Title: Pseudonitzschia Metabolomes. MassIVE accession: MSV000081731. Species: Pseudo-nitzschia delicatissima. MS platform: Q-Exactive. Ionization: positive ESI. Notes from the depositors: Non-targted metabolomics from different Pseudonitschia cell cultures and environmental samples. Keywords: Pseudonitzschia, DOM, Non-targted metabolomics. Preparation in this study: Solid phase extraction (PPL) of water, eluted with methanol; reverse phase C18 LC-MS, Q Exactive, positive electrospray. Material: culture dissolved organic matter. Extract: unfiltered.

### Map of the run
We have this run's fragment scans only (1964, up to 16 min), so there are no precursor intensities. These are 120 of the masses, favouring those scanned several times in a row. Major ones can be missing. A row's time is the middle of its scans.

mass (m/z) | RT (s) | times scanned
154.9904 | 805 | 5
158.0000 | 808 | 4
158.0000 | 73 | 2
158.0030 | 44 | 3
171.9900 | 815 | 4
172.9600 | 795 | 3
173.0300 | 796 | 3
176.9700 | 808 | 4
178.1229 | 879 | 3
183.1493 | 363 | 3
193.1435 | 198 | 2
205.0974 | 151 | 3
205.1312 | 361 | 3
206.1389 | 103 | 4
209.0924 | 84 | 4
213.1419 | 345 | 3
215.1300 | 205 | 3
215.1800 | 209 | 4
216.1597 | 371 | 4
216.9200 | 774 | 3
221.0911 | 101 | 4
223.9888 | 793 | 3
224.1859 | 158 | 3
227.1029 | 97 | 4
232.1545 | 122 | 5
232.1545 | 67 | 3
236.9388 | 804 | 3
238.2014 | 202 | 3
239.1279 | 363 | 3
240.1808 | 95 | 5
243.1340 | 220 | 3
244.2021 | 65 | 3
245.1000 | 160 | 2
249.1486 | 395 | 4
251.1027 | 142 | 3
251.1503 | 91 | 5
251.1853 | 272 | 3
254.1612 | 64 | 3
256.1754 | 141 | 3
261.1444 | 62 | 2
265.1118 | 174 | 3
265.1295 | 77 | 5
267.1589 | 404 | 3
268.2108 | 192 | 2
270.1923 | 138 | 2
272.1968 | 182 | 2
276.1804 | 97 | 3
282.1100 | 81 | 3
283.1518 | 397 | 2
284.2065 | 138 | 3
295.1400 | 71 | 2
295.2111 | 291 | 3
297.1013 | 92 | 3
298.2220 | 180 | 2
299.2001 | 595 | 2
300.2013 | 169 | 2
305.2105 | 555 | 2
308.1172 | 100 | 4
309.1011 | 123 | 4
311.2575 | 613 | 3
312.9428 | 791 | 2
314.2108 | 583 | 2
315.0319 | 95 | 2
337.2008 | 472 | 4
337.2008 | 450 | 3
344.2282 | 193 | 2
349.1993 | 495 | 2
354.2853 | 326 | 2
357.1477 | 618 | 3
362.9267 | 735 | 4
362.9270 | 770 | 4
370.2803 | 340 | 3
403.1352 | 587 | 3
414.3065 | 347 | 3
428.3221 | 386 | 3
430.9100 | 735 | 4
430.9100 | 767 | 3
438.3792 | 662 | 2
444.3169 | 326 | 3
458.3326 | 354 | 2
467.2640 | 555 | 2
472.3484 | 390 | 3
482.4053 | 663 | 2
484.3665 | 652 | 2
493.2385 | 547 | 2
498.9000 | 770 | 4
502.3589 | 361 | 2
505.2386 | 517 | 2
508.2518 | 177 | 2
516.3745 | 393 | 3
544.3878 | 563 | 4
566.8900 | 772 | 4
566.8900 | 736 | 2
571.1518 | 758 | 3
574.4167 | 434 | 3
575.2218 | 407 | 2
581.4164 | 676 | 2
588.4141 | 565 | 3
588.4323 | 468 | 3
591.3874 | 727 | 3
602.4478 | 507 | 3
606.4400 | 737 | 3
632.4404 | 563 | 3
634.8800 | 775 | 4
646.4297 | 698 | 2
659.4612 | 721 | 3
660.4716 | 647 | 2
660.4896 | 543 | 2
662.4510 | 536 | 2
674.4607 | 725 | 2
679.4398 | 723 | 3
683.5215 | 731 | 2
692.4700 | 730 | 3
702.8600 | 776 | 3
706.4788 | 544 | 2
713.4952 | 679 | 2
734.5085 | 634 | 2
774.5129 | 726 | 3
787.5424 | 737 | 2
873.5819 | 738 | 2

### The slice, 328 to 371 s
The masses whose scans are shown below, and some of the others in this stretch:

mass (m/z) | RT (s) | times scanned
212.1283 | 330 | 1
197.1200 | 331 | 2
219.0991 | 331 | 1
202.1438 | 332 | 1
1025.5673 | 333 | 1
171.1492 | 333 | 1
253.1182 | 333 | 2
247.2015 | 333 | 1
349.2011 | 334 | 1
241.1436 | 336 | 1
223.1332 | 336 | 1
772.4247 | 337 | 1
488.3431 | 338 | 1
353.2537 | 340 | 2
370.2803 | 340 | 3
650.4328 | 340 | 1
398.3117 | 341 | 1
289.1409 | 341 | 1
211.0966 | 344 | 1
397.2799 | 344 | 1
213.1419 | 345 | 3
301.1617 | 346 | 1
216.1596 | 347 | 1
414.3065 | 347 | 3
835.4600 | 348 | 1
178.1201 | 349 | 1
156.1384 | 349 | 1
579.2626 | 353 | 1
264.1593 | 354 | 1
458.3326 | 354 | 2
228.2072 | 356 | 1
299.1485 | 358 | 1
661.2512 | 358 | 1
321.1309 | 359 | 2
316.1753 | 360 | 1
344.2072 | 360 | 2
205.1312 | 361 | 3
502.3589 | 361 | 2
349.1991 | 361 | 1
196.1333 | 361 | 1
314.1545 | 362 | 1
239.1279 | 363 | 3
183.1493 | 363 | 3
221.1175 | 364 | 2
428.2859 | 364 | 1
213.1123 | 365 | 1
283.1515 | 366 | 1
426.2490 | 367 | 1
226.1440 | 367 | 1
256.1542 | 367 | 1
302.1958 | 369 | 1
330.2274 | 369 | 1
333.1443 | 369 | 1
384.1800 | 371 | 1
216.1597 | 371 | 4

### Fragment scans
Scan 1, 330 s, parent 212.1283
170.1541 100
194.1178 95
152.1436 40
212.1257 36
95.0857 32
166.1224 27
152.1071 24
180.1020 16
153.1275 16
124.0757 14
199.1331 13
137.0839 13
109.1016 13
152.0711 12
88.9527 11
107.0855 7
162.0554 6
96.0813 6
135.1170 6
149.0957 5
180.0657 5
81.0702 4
Ion formula C11H18NO3+; adduct and structure open. Estimated probability 1.00.
Peak formulas, by exact mass: 81.0702: C6H9+ (C5H9NO3 lost); 95.0857: C7H11+ (C4H7NO3 lost); 96.0813: C6H10N+ (C5H8O3 lost); 107.0855: C8H11+ (C3H7NO3 lost); 109.1016: C8H13+ (C3H5NO3 lost); 124.0757: C7H10NO+ (C4H8O2 lost); 135.1170: C10H15+ (CH3NO3 lost); 137.0839: C8H11NO+•; 149.0957: C10H13O+ (CH5NO2 lost); 152.0711: C8H10NO2+ (C3H8O lost); 152.1071: C9H14NO+ (C2H4O2 lost); 153.1275: C10H17O+ (CHNO2 lost); 166.1224: C10H16NO+ (CH2O2 lost); 180.1020: C10H14NO2+ (CH4O lost); 194.1178: C11H16NO2+ (H2O lost)

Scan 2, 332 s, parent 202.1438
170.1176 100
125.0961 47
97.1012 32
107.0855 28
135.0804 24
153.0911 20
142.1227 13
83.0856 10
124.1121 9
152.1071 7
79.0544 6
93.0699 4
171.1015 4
Ion formula C10H20NO3+; adduct and structure open. Estimated probability 1.00. Likely class: Fatty Acyls.
Peak formulas, by exact mass: 79.0544: C6H7+; 83.0856: C6H11+ (C4H9NO3 lost); 93.0699: C7H9+; 97.1012: C7H13+ (C3H7NO3 lost); 107.0855: C8H11+; 124.1121: C8H14N+ (C2H6O3 lost); 125.0961: C8H13O+ (C2H7NO2 lost); 135.0804: C9H11O+; 142.1227: C8H16NO+ (C2H4O2 lost); 152.1071: C9H14NO+; 153.0911: C9H13O2+; 170.1176: C9H16NO2+ (CH4O lost); 171.1015: C9H15O3+ (CH5N lost)

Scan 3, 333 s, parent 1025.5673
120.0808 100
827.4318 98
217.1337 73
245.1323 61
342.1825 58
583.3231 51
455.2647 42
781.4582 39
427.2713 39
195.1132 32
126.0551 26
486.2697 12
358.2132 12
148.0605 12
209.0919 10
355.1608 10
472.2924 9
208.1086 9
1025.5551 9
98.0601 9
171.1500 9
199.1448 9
Tentative composition C50H77N10O13+. Estimated probability 0.53.
Peak formulas, by exact mass: 98.0601: C5H8NO+; 120.0808: C8H10N+; 126.0551: C6H8NO2+; 148.0605: C5H10NO4+; 171.1500: C9H19N2O+; 195.1132: C10H15N2O2+; 199.1448: C10H19N2O2+; 208.1086: C10H14N3O2+; 209.0919: C10H13N2O3+; 217.1337: C13H17N2O+; 342.1825: C19H24N3O3+; 358.2132: C20H28N3O3+; 427.2713: C24H35N4O3+

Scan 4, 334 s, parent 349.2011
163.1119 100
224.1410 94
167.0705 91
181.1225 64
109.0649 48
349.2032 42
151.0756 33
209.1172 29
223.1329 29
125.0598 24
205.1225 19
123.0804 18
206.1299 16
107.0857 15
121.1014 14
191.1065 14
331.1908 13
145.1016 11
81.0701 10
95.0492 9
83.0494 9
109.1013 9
Ion formula C20H29O5+; adduct and structure open. Estimated probability 1.00.
Peak formulas, by exact mass: 81.0701: C6H9+; 83.0494: C5H7O+; 95.0492: C6H7O+; 107.0857: C8H11+; 109.0649: C7H9O+; 109.1013: C8H13+; 121.1014: C9H13+; 123.0804: C8H11O+; 125.0598: C7H9O2+; 145.1016: C11H13+; 151.0756: C9H11O2+ (C11H18O3 lost); 163.1119: C11H15O+ (C9H14O4 lost); 167.0705: C9H11O3+ (C11H18O2 lost); 181.1225: C11H17O2+ (C9H12O3 lost); 191.1065: C12H15O2+ (C8H14O3 lost); 205.1225: C13H17O2+ (C7H12O3 lost); 206.1299: C13H18O2+•; 209.1172: C12H17O3+ (C8H12O2 lost); 223.1329: C13H19O3+ (C7H10O2 lost); 224.1410: C13H20O3+•; 331.1908: C20H27O4+ (H2O lost); 349.2032: C20H29O5+ (precursor)

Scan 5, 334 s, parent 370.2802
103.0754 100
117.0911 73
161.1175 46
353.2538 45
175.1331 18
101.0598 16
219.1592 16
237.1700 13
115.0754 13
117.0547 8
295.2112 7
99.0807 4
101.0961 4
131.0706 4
Ion C17H40NO7+, likely [M+NH4]+ of C17H36O7; structure open. Estimated probability 0.98. Likely class: Organooxygen compounds.
Possible structures for C17H36O7 [M+NH4]+ (probability): 7% CC(O)COC(C)COC(C)COC(C)COC(C)COCCO (in silico); 3% OCCCOCCCOCCCOCCCOCCOCCCO (in silico); 90% something else
Peak formulas, by exact mass: 99.0807: C6H11O+; 101.0598: C5H9O2+; 101.0961: C6H13O+; 103.0754: C5H11O2+; 115.0754: C6H11O2+; 117.0547: C5H9O3+; 117.0911: C6H13O2+; 131.0706: C6H11O3+; 161.1175: C8H17O3+; 175.1331: C9H19O3+; 237.1700: C11H25O5+ (C6H15NO2 lost); 295.2112: C14H31O6+ (C3H9NO lost); 353.2538: C17H37O7+ (NH3 lost)

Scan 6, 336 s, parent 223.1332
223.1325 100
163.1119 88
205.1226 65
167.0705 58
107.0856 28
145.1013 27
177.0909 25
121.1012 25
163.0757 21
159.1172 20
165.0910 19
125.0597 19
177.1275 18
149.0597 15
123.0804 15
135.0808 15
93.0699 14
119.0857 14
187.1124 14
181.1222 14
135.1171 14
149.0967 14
Ion formula C13H19O3+; adduct and structure open. Estimated probability 1.00.
Peak formulas, by exact mass: 93.0699: C7H9+ (C6H10O3 lost); 107.0856: C8H11+ (C5H8O3 lost); 119.0857: C9H11+ (C4H8O3 lost); 121.1012: C9H13+ (C4H6O3 lost); 123.0804: C8H11O+ (C5H8O2 lost); 125.0597: C7H9O2+ (C6H10O lost); 135.0808: C9H11O+ (C4H8O2 lost); 135.1171: C10H15+ (C3H4O3 lost); 145.1013: C11H13+ (C2H6O3 lost); 149.0597: C9H9O2+ (C4H10O lost); 149.0967: C10H13O+ (C3H6O2 lost); 159.1172: C12H15+ (CH2O2 + H2O lost); 163.0757: C10H11O2+ (C3H8O lost); 163.1119: C11H15O+ (C2H4O2 lost); 165.0910: C10H13O2+ (C3H6O lost); 167.0705: C9H11O3+ (C4H8 lost); 177.0909: C11H13O2+ (C2H6O lost); 177.1275: C12H17O+ (CH2O2 lost); 181.1222: C11H17O2+ (C2H2O lost); 187.1124: C13H15O+ (2 H2O lost); 205.1226: C13H17O2+ (H2O lost); 223.1325: C13H19O3+ (precursor)

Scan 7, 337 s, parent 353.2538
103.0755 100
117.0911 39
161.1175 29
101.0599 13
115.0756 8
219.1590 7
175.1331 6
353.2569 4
Comes out with scan 5, and together they fit one molecule, C17H36O7, as [M+NH4]+ there and [M+H]+ here. The ion is then C17H37O7+.
Possible structures for C17H36O7 [M+H]+ (probability): 6% CC(O)COC(C)COC(C)COC(C)COC(C)COCCO (in silico); 6% CC(CO)OCC(C)OCC(C)OCC(C)OCC(C)OCCO (in silico); 88% something else
Peak formulas, by exact mass: 101.0599: C5H9O2+; 103.0755: C5H11O2+; 115.0756: C6H11O2+; 117.0911: C6H13O2+; 161.1175: C8H17O3+ (C9H20O4 lost); 175.1331: C9H19O3+ (C8H18O4 lost); 219.1590: C11H23O4+ (C6H14O3 lost); 353.2569: C17H37O7+ (precursor)

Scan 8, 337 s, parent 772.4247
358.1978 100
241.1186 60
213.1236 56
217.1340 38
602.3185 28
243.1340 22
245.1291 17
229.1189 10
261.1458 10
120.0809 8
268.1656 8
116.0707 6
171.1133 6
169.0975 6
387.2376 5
Small ions: 171.1133 C8H15N2O2+, 169.0975 C8H13N2O2+, 120.0809 C8H10N+, 116.0707 C5H10NO2+. No confident formula. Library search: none.

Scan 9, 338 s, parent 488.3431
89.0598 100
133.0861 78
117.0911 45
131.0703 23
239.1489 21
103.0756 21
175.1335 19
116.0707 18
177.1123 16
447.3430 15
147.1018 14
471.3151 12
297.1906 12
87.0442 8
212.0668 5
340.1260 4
Ion C22H50NO10+, likely [M+NH4]+ of C22H46O10; structure open. Estimated probability 0.98. Likely class: Organooxygen compounds.
Possible structures for C22H46O10 [M+NH4]+ (probability): 16% CC(CO)OCC(C)OCC(C)OCC(C)OCCOCCOCCOCCOCCO (in silico); 3% CC(O)COC(C)COC(C)COC(C)COCCOCCOCCOCCOCCO (in silico); 81% something else
Peak formulas, by exact mass: 87.0442: C4H7O2+; 89.0598: C4H9O2+; 103.0756: C5H11O2+; 117.0911: C6H13O2+; 131.0703: C6H11O3+; 133.0861: C6H13O3+; 147.1018: C7H15O3+; 175.1335: C9H19O3+; 177.1123: C8H17O4+; 239.1489: C10H23O6+; 297.1906: C13H29O7+ (C9H21NO3 lost); 471.3151: C22H47O10+ (NH3 lost)

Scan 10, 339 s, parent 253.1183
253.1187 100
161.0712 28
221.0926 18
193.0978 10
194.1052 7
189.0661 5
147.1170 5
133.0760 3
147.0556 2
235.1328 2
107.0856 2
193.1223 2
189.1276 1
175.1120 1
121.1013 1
Ion C12H17N2O4+, likely [M+H]+ of C12H16N2O4; structure open. Estimated probability 0.99.
Possible structures for C12H16N2O4 [M+H]+ (probability): 11% methyl 3-[5-(3-methoxy-3-oxopropyl)pyrazin-2-yl]propanoate, COC(=O)CCc1cnc(CCC(=O)OC)cn1; 89% something else
Peak formulas, by exact mass: 107.0856: C8H11+ (C4H6N2O4 lost); 121.1013: C9H13+ (C3H4N2O4 lost); 133.0760: C8H9N2+ (C4H8O4 lost); 147.0556: C8H7N2O+ (C4H10O3 lost); 147.1170: C11H15+ (CH2N2O4 lost); 161.0712: C9H9N2O+ (C3H8O3 lost); 189.0661: C10H9N2O2+; 193.0978: C10H13N2O2+ (C2H4O2 lost); 194.1052: C10H14N2O2+•; 221.0926: C11H13N2O3+ (CH4O lost); 253.1187: C12H17N2O4+ (precursor)

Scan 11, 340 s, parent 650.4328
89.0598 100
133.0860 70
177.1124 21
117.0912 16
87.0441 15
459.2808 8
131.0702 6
Ion C29H64NO14+, likely [M+NH4]+ of C29H60O14; structure open. Estimated probability 0.91. Likely class: Organooxygen compounds.
Peak formulas, by exact mass: 87.0441: C4H7O2+; 89.0598: C4H9O2+; 117.0912: C6H13O2+; 131.0702: C6H11O3+; 133.0860: C6H13O3+; 177.1124: C8H17O4+; 459.2808: C20H43O11+ (C9H21NO3 lost)

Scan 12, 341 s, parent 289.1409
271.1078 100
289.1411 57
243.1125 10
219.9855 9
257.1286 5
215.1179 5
Ion formula C15H22NaO4+; adduct and structure open. This ion alone may not settle the call. Much of the strong signal is not assigned to this ion.

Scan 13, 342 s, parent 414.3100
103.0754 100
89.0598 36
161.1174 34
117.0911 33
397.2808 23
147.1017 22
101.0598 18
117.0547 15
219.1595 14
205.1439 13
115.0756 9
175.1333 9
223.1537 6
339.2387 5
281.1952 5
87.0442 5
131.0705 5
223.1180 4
Small ions: 161.1174 C8H17O3+, 147.1017 C7H15O3+, 117.0911 C6H13O2+, 117.0547 C5H9O3+, 115.0756 C6H11O2+, 103.0754 C5H11O2+, 101.0598 C5H9O2+, 89.0598 C4H9O2+. Often a marker: 89.0598 (polyethylene glycol unit); isomers are possible. No confident formula. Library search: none.

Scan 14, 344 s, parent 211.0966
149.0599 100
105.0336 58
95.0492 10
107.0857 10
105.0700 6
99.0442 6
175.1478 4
Ion formula C11H15O4+; adduct and structure open. Estimated probability 1.00. Likely class: Benzene and substituted derivatives.
Peak formulas, by exact mass: 95.0492: C6H7O+ (C5H8O3 lost); 99.0442: C5H7O2+ (C6H8O2 lost); 105.0336: C7H5O+ (C4H10O3 lost); 105.0700: C8H9+ (C3H6O4 lost); 107.0857: C8H11+ (C3H4O4 lost); 149.0599: C9H9O2+ (C2H6O2 lost)

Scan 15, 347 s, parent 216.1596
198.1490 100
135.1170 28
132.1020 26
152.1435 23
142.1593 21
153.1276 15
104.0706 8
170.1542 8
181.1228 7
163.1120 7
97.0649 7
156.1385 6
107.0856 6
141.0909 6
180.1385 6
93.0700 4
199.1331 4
Ion C11H22NO3+, likely [M+H]+ of C11H21NO3; structure open. Estimated probability 0.97.
Possible structures for C11H21NO3 [M+H]+ (probability): 19% 11-amino-11-oxoundecanoic acid, NC(=O)CCCCCCCCCC(=O)O (in silico); 3% 11-amino-2-oxoundecanoic acid, NCCCCCCCCCC(=O)C(=O)O; 78% something else
Peak formulas, by exact mass: 93.0700: C7H9+; 97.0649: C6H9O+ (C5H13NO2 lost); 104.0706: C4H10NO2+ (C7H12O lost); 107.0856: C8H11+; 132.1020: C6H14NO2+ (C5H8O lost); 135.1170: C10H15+; 141.0909: C8H13O2+ (C3H9NO lost); 142.1593: C9H20N+ (C2H2O3 lost); 152.1435: C10H18N+ (CH2O2 + H2O lost); 153.1276: C10H17O+ (CH5NO2 lost); 156.1385: C9H18NO+ (C2H4O2 lost); 163.1120: C11H15O+ (2 H2O + NH3 lost); 170.1542: C10H20NO+ (CH2O2 lost); 180.1385: C11H18NO+ (2 H2O lost); 181.1228: C11H17O2+ (H2O + NH3 lost); 198.1490: C11H20NO2+ (H2O lost); 199.1331: C11H19O3+ (NH3 lost)

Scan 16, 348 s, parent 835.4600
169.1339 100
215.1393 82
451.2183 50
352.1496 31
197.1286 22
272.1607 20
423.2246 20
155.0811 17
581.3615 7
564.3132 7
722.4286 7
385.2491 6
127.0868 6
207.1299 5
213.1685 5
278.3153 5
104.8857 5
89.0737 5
[M+H-H2O]+ of C44H64N6O11; a weak lead is Arylomycin A5, CC(C)CCCCCCCCCCC(=O)N(C)C(CO)C(=O)NC(C)C(=O)NCC(=O)N(C)C1C(=O)NC(C)C(=O)NC(C(=O)O)Cc2ccc(O)c(c2)-c2cc1ccc2O or something close to it. Estimated probability 0.53.
Peak formulas, by exact mass: 127.0868: C6H11N2O+; 155.0811: C7H11N2O2+; 169.1339: C9H17N2O+; 197.1286: C10H17N2O2+; 215.1393: C10H19N2O3+; 272.1607: C12H22N3O4+; 352.1496: C16H22N3O6+; 385.2491: C23H33N2O3+; 564.3132: C37H42NO4+

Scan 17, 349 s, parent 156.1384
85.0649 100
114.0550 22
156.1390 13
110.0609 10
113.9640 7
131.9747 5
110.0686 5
Ion formula C9H18NO+; adduct and structure open. Estimated probability 0.99.
Peak formulas, by exact mass: 85.0649: C5H9O+ (C4H9N lost); 156.1390: C9H18NO+ (precursor)

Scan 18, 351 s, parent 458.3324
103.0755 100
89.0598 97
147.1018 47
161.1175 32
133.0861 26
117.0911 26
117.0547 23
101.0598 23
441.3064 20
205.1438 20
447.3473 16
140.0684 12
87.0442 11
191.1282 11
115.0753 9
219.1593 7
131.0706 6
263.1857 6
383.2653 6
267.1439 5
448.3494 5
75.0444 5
Ion C21H48NO9+, likely [M+NH4]+ of C21H44O9; structure open. Estimated probability 0.92. Likely class: Organooxygen compounds.
Peak formulas, by exact mass: 75.0444: C3H7O2+; 87.0442: C4H7O2+; 89.0598: C4H9O2+; 101.0598: C5H9O2+; 103.0755: C5H11O2+; 115.0753: C6H11O2+; 117.0547: C5H9O3+; 117.0911: C6H13O2+; 131.0706: C6H11O3+; 133.0861: C6H13O3+; 147.1018: C7H15O3+; 161.1175: C8H17O3+; 191.1282: C9H19O4+; 205.1438: C10H21O4+; 219.1593: C11H23O4+; 383.2653: C18H39O8+ (C3H9NO lost); 441.3064: C21H45O9+ (NH3 lost)

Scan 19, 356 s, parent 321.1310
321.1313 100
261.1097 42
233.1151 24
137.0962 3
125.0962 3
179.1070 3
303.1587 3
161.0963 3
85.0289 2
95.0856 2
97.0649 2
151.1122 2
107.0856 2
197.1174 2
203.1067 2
Ion C15H22NaO6+, likely [M+Na]+ of C15H22O6; structure open. Estimated probability 0.94.
Peak formulas, by exact mass: 85.0289: C4H5O2+; 95.0856: C7H11+; 97.0649: C6H9O+; 107.0856: C8H11+; 125.0962: C8H13O+ (C7H9NaO5 lost); 137.0962: C9H13O+ (C6H9NaO5 lost); 151.1122: C10H15O+ (C5H7NaO5 lost); 161.0963: C11H13O+ (C4H9NaO5 lost); 179.1070: C11H15O2+ (C4H7NaO4 lost); 197.1174: C11H17O3+ (C4H5NaO3 lost); 203.1067: C13H15O2+; 233.1151: C12H18NaO3+ (C3H4O3 lost); 261.1097: C13H18NaO4+ (C2H4O2 lost); 321.1313: C15H22NaO6+ (precursor)

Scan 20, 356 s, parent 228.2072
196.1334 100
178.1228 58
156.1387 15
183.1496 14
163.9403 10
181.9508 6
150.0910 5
Tentative composition C12H26N3O+. This scan alone may not settle the call. Much of the strong signal is not assigned to this ion.

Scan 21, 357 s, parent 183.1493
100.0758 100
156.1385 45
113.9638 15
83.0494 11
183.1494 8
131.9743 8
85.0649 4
Ion C10H19N2O+, likely [M+H]+ of C10H18N2O; structure open. Estimated probability 0.94.
Peak formulas, by exact mass: 83.0494: C5H7O+ (C5H12N2 lost); 85.0649: C5H9O+ (C5H10N2 lost); 100.0758: C5H10NO+ (C5H9N lost); 156.1385: C9H18NO+ (HCN lost); 183.1494: C10H19N2O+ (precursor)

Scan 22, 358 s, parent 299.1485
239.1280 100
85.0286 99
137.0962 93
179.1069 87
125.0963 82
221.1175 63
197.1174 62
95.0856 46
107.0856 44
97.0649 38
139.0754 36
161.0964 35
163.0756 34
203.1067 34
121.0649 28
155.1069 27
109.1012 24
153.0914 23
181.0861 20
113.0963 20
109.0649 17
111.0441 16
Comes out with scan 19, and together they fit one molecule, C15H22O6, as [M+Na]+ there and [M+H]+ here. So this ion is probably C15H23O6+.
Peak formulas, by exact mass: 85.0286: C4H5O2+; 95.0856: C7H11+; 97.0649: C6H9O+; 107.0856: C8H11+ (C7H12O6 lost); 109.0649: C7H9O+ (C8H14O5 lost); 109.1012: C8H13+ (C7H10O6 lost); 111.0441: C6H7O2+ (C9H16O4 lost); 113.0963: C7H13O+ (C8H10O5 lost); 121.0649: C8H9O+ (C7H14O5 lost); 125.0963: C8H13O+ (C7H10O5 lost); 137.0962: C9H13O+ (C6H10O5 lost); 139.0754: C8H11O2+ (C7H12O4 lost); 153.0914: C9H13O2+ (C6H10O4 lost); 155.1069: C9H15O2+ (C6H8O4 lost); 161.0964: C11H13O+ (C4H10O5 lost); 163.0756: C10H11O2+ (C5H12O4 lost); 179.1069: C11H15O2+ (C4H8O4 lost); 181.0861: C10H13O3+ (C5H10O3 lost); 197.1174: C11H17O3+ (C4H6O3 lost); 203.1067: C13H15O2+; 221.1175: C13H17O3+ (C2H6O3 lost); 239.1280: C13H19O4+ (C2H4O2 lost)

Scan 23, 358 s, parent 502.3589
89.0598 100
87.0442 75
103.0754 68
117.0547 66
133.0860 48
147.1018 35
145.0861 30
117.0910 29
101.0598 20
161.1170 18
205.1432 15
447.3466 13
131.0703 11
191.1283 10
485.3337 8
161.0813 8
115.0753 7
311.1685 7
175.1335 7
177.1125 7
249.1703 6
Ion C23H52NO10+, likely [M+NH4]+ of C23H48O10; structure open. Estimated probability 0.96. Likely class: Organooxygen compounds.
Peak formulas, by exact mass: 87.0442: C4H7O2+; 89.0598: C4H9O2+; 101.0598: C5H9O2+; 103.0754: C5H11O2+; 115.0753: C6H11O2+; 117.0547: C5H9O3+; 117.0910: C6H13O2+; 131.0703: C6H11O3+; 133.0860: C6H13O3+; 145.0861: C7H13O3+; 147.1018: C7H15O3+; 161.0813: C7H13O4+; 161.1170: C8H17O3+; 175.1335: C9H19O3+; 177.1125: C8H17O4+; 191.1283: C9H19O4+; 205.1432: C10H21O4+; 249.1703: C12H25O5+; 485.3337: C23H49O10+ (NH3 lost)

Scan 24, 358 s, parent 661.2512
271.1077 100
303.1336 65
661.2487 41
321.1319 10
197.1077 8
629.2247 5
Ranked ion formulas (unconfirmed): C34H37N4O10+ 0.09. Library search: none.

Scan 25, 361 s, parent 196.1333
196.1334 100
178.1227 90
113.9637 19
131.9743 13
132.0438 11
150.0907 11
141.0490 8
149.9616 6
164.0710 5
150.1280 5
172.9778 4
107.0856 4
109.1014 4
Tentative composition C11H18NO2+. Estimated probability 0.79.
Peak formulas, by exact mass: 107.0856: C8H11+ (C3H7NO2 lost); 109.1014: C8H13+ (C3H5NO2 lost); 150.0907: C9H12NO+ (C2H6O lost); 150.1280: C10H16N+ (CH2O2 lost); 178.1227: C11H16NO+ (H2O lost); 196.1334: C11H18NO2+ (precursor)

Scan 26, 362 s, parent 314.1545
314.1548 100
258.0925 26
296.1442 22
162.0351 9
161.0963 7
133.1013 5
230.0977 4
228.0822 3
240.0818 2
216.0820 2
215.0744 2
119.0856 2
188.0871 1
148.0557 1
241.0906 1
Precursor loses H2O to 296.1442, C4H8 to 258.0925. Small ions: 133.1013 C10H13+, 119.0856 C9H11+. No confident formula. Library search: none.

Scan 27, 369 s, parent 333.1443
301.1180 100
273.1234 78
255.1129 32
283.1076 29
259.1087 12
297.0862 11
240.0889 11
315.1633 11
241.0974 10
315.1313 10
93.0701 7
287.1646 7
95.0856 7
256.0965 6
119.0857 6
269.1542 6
Ion C17H21N2O5+, likely [M+H]+ of C17H20N2O5; structure open. Estimated probability 0.85.
Peak formulas, by exact mass: 93.0701: C7H9+; 95.0856: C7H11+; 119.0857: C9H11+; 240.0889: C14H12N2O2+•; 241.0974: C14H13N2O2+ (C3H8O3 lost); 255.1129: C15H15N2O2+ (C2H6O3 lost); 256.0965: C15H14NO3+ (C2H7NO2 lost); 259.1087: C14H15N2O3+ (C3H6O2 lost); 273.1234: C15H17N2O3+ (C2H4O2 lost); 283.1076: C16H15N2O3+; 301.1180: C16H17N2O4+ (CH4O lost)

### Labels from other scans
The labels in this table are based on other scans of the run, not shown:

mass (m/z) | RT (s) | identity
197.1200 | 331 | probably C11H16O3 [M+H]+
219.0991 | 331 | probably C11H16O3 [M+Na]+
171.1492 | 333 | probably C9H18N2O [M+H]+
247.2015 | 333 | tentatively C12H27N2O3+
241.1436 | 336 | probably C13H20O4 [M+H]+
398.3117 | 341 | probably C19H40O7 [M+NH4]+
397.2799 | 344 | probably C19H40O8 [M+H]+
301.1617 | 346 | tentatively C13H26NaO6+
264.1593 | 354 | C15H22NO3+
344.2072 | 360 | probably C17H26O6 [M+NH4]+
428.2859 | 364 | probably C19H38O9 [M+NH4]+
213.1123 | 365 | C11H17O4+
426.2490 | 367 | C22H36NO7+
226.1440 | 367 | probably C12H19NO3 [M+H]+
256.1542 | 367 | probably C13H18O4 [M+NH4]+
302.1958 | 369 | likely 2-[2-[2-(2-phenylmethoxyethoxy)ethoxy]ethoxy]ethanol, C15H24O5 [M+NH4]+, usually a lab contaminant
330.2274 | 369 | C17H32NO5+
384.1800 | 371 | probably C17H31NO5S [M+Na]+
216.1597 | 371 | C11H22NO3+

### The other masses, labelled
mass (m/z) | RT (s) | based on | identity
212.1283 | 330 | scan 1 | C11H18NO3+
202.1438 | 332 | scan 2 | C10H20NO3+
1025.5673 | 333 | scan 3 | tentatively C50H77N10O13+
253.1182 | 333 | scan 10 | probably C12H16N2O4 [M+H]+
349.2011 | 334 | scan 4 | C20H29O5+
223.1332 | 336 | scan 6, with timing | probably [M+H-H2O]+ of the molecule that gives 241.1436 (C13H20O4)
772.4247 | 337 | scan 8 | not assigned
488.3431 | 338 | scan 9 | probably C22H46O10 [M+NH4]+, in a PEG-type series, so probably a contaminant
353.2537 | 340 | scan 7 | probably C17H36O7 [M+H]+
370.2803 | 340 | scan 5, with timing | probably [M+NH4]+ of the molecule that gives 353.2537 (C17H36O7)
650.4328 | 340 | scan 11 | probably C29H60O14 [M+NH4]+
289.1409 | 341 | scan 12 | probably C15H22NaO4+ (the spectrum may be mixed)
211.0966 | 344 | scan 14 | C11H15O4+
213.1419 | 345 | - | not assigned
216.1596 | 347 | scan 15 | probably C11H21NO3 [M+H]+
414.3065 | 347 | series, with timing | probably [M+NH4]+ of the molecule that gives 397.2799 (C19H40O8)
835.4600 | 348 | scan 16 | tentatively Arylomycin A5 or an isomer, C44H64N6O11 [M+H-H2O]+
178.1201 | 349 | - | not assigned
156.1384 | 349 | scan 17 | C9H18NO+
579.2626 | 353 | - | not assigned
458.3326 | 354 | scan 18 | probably C21H44O9 [M+NH4]+, in a PEG-type series, so probably a contaminant
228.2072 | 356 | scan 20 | tentatively C12H26N3O+ (the spectrum may be mixed)
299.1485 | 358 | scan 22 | probably C15H22O6 [M+H]+
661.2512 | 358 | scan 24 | not assigned
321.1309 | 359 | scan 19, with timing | probably [M+Na]+ of the molecule that gives 299.1485 (C15H22O6)
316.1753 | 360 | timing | probably [M+NH4]+ of the molecule that gives 299.1485 (C15H22O6)
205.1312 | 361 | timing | probably [M+Na]+ of the molecule that gives 183.1493 (C10H18N2O)
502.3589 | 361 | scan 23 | probably C23H48O10 [M+NH4]+, in a PEG-type series, so probably a contaminant
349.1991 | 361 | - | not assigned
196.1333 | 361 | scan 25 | tentatively C11H18NO2+
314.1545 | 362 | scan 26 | not assigned
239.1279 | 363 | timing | probably [M+H]+ of the molecule that gives 256.1542 (C13H18O4)
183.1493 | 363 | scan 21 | probably C10H18N2O [M+H]+
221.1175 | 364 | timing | probably [M+H-H2O]+ of the molecule that gives 256.1542 (C13H18O4)
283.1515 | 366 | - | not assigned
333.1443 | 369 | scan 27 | probably C17H20N2O5 [M+H]+

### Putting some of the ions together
- At 336 s, 2 masses probably come from one molecule, C13H20O4: 241.1436 [M+H]+ and 223.1332 [M+H-H2O]+.
- At 340 s, 2 masses probably come from one molecule, C17H36O7: 353.2537 [M+H]+ and 370.2803 [M+NH4]+.
- At 344 s, 2 masses probably come from one molecule, C19H40O8: 397.2799 [M+H]+ and 414.3065 [M+NH4]+.
- At 358 s, 3 masses probably come from one molecule, C15H22O6: 299.1485 [M+H]+, 321.1309 [M+Na]+ and 316.1753 [M+NH4]+.
- At 363 s, 2 masses probably come from one molecule, C10H18N2O: 183.1493 [M+H]+ and 205.1312 [M+Na]+.
- At 367 s, 3 masses probably come from one molecule, C13H18O4: 256.1542 [M+NH4]+, 239.1279 [M+H]+ and 221.1175 [M+H-H2O]+.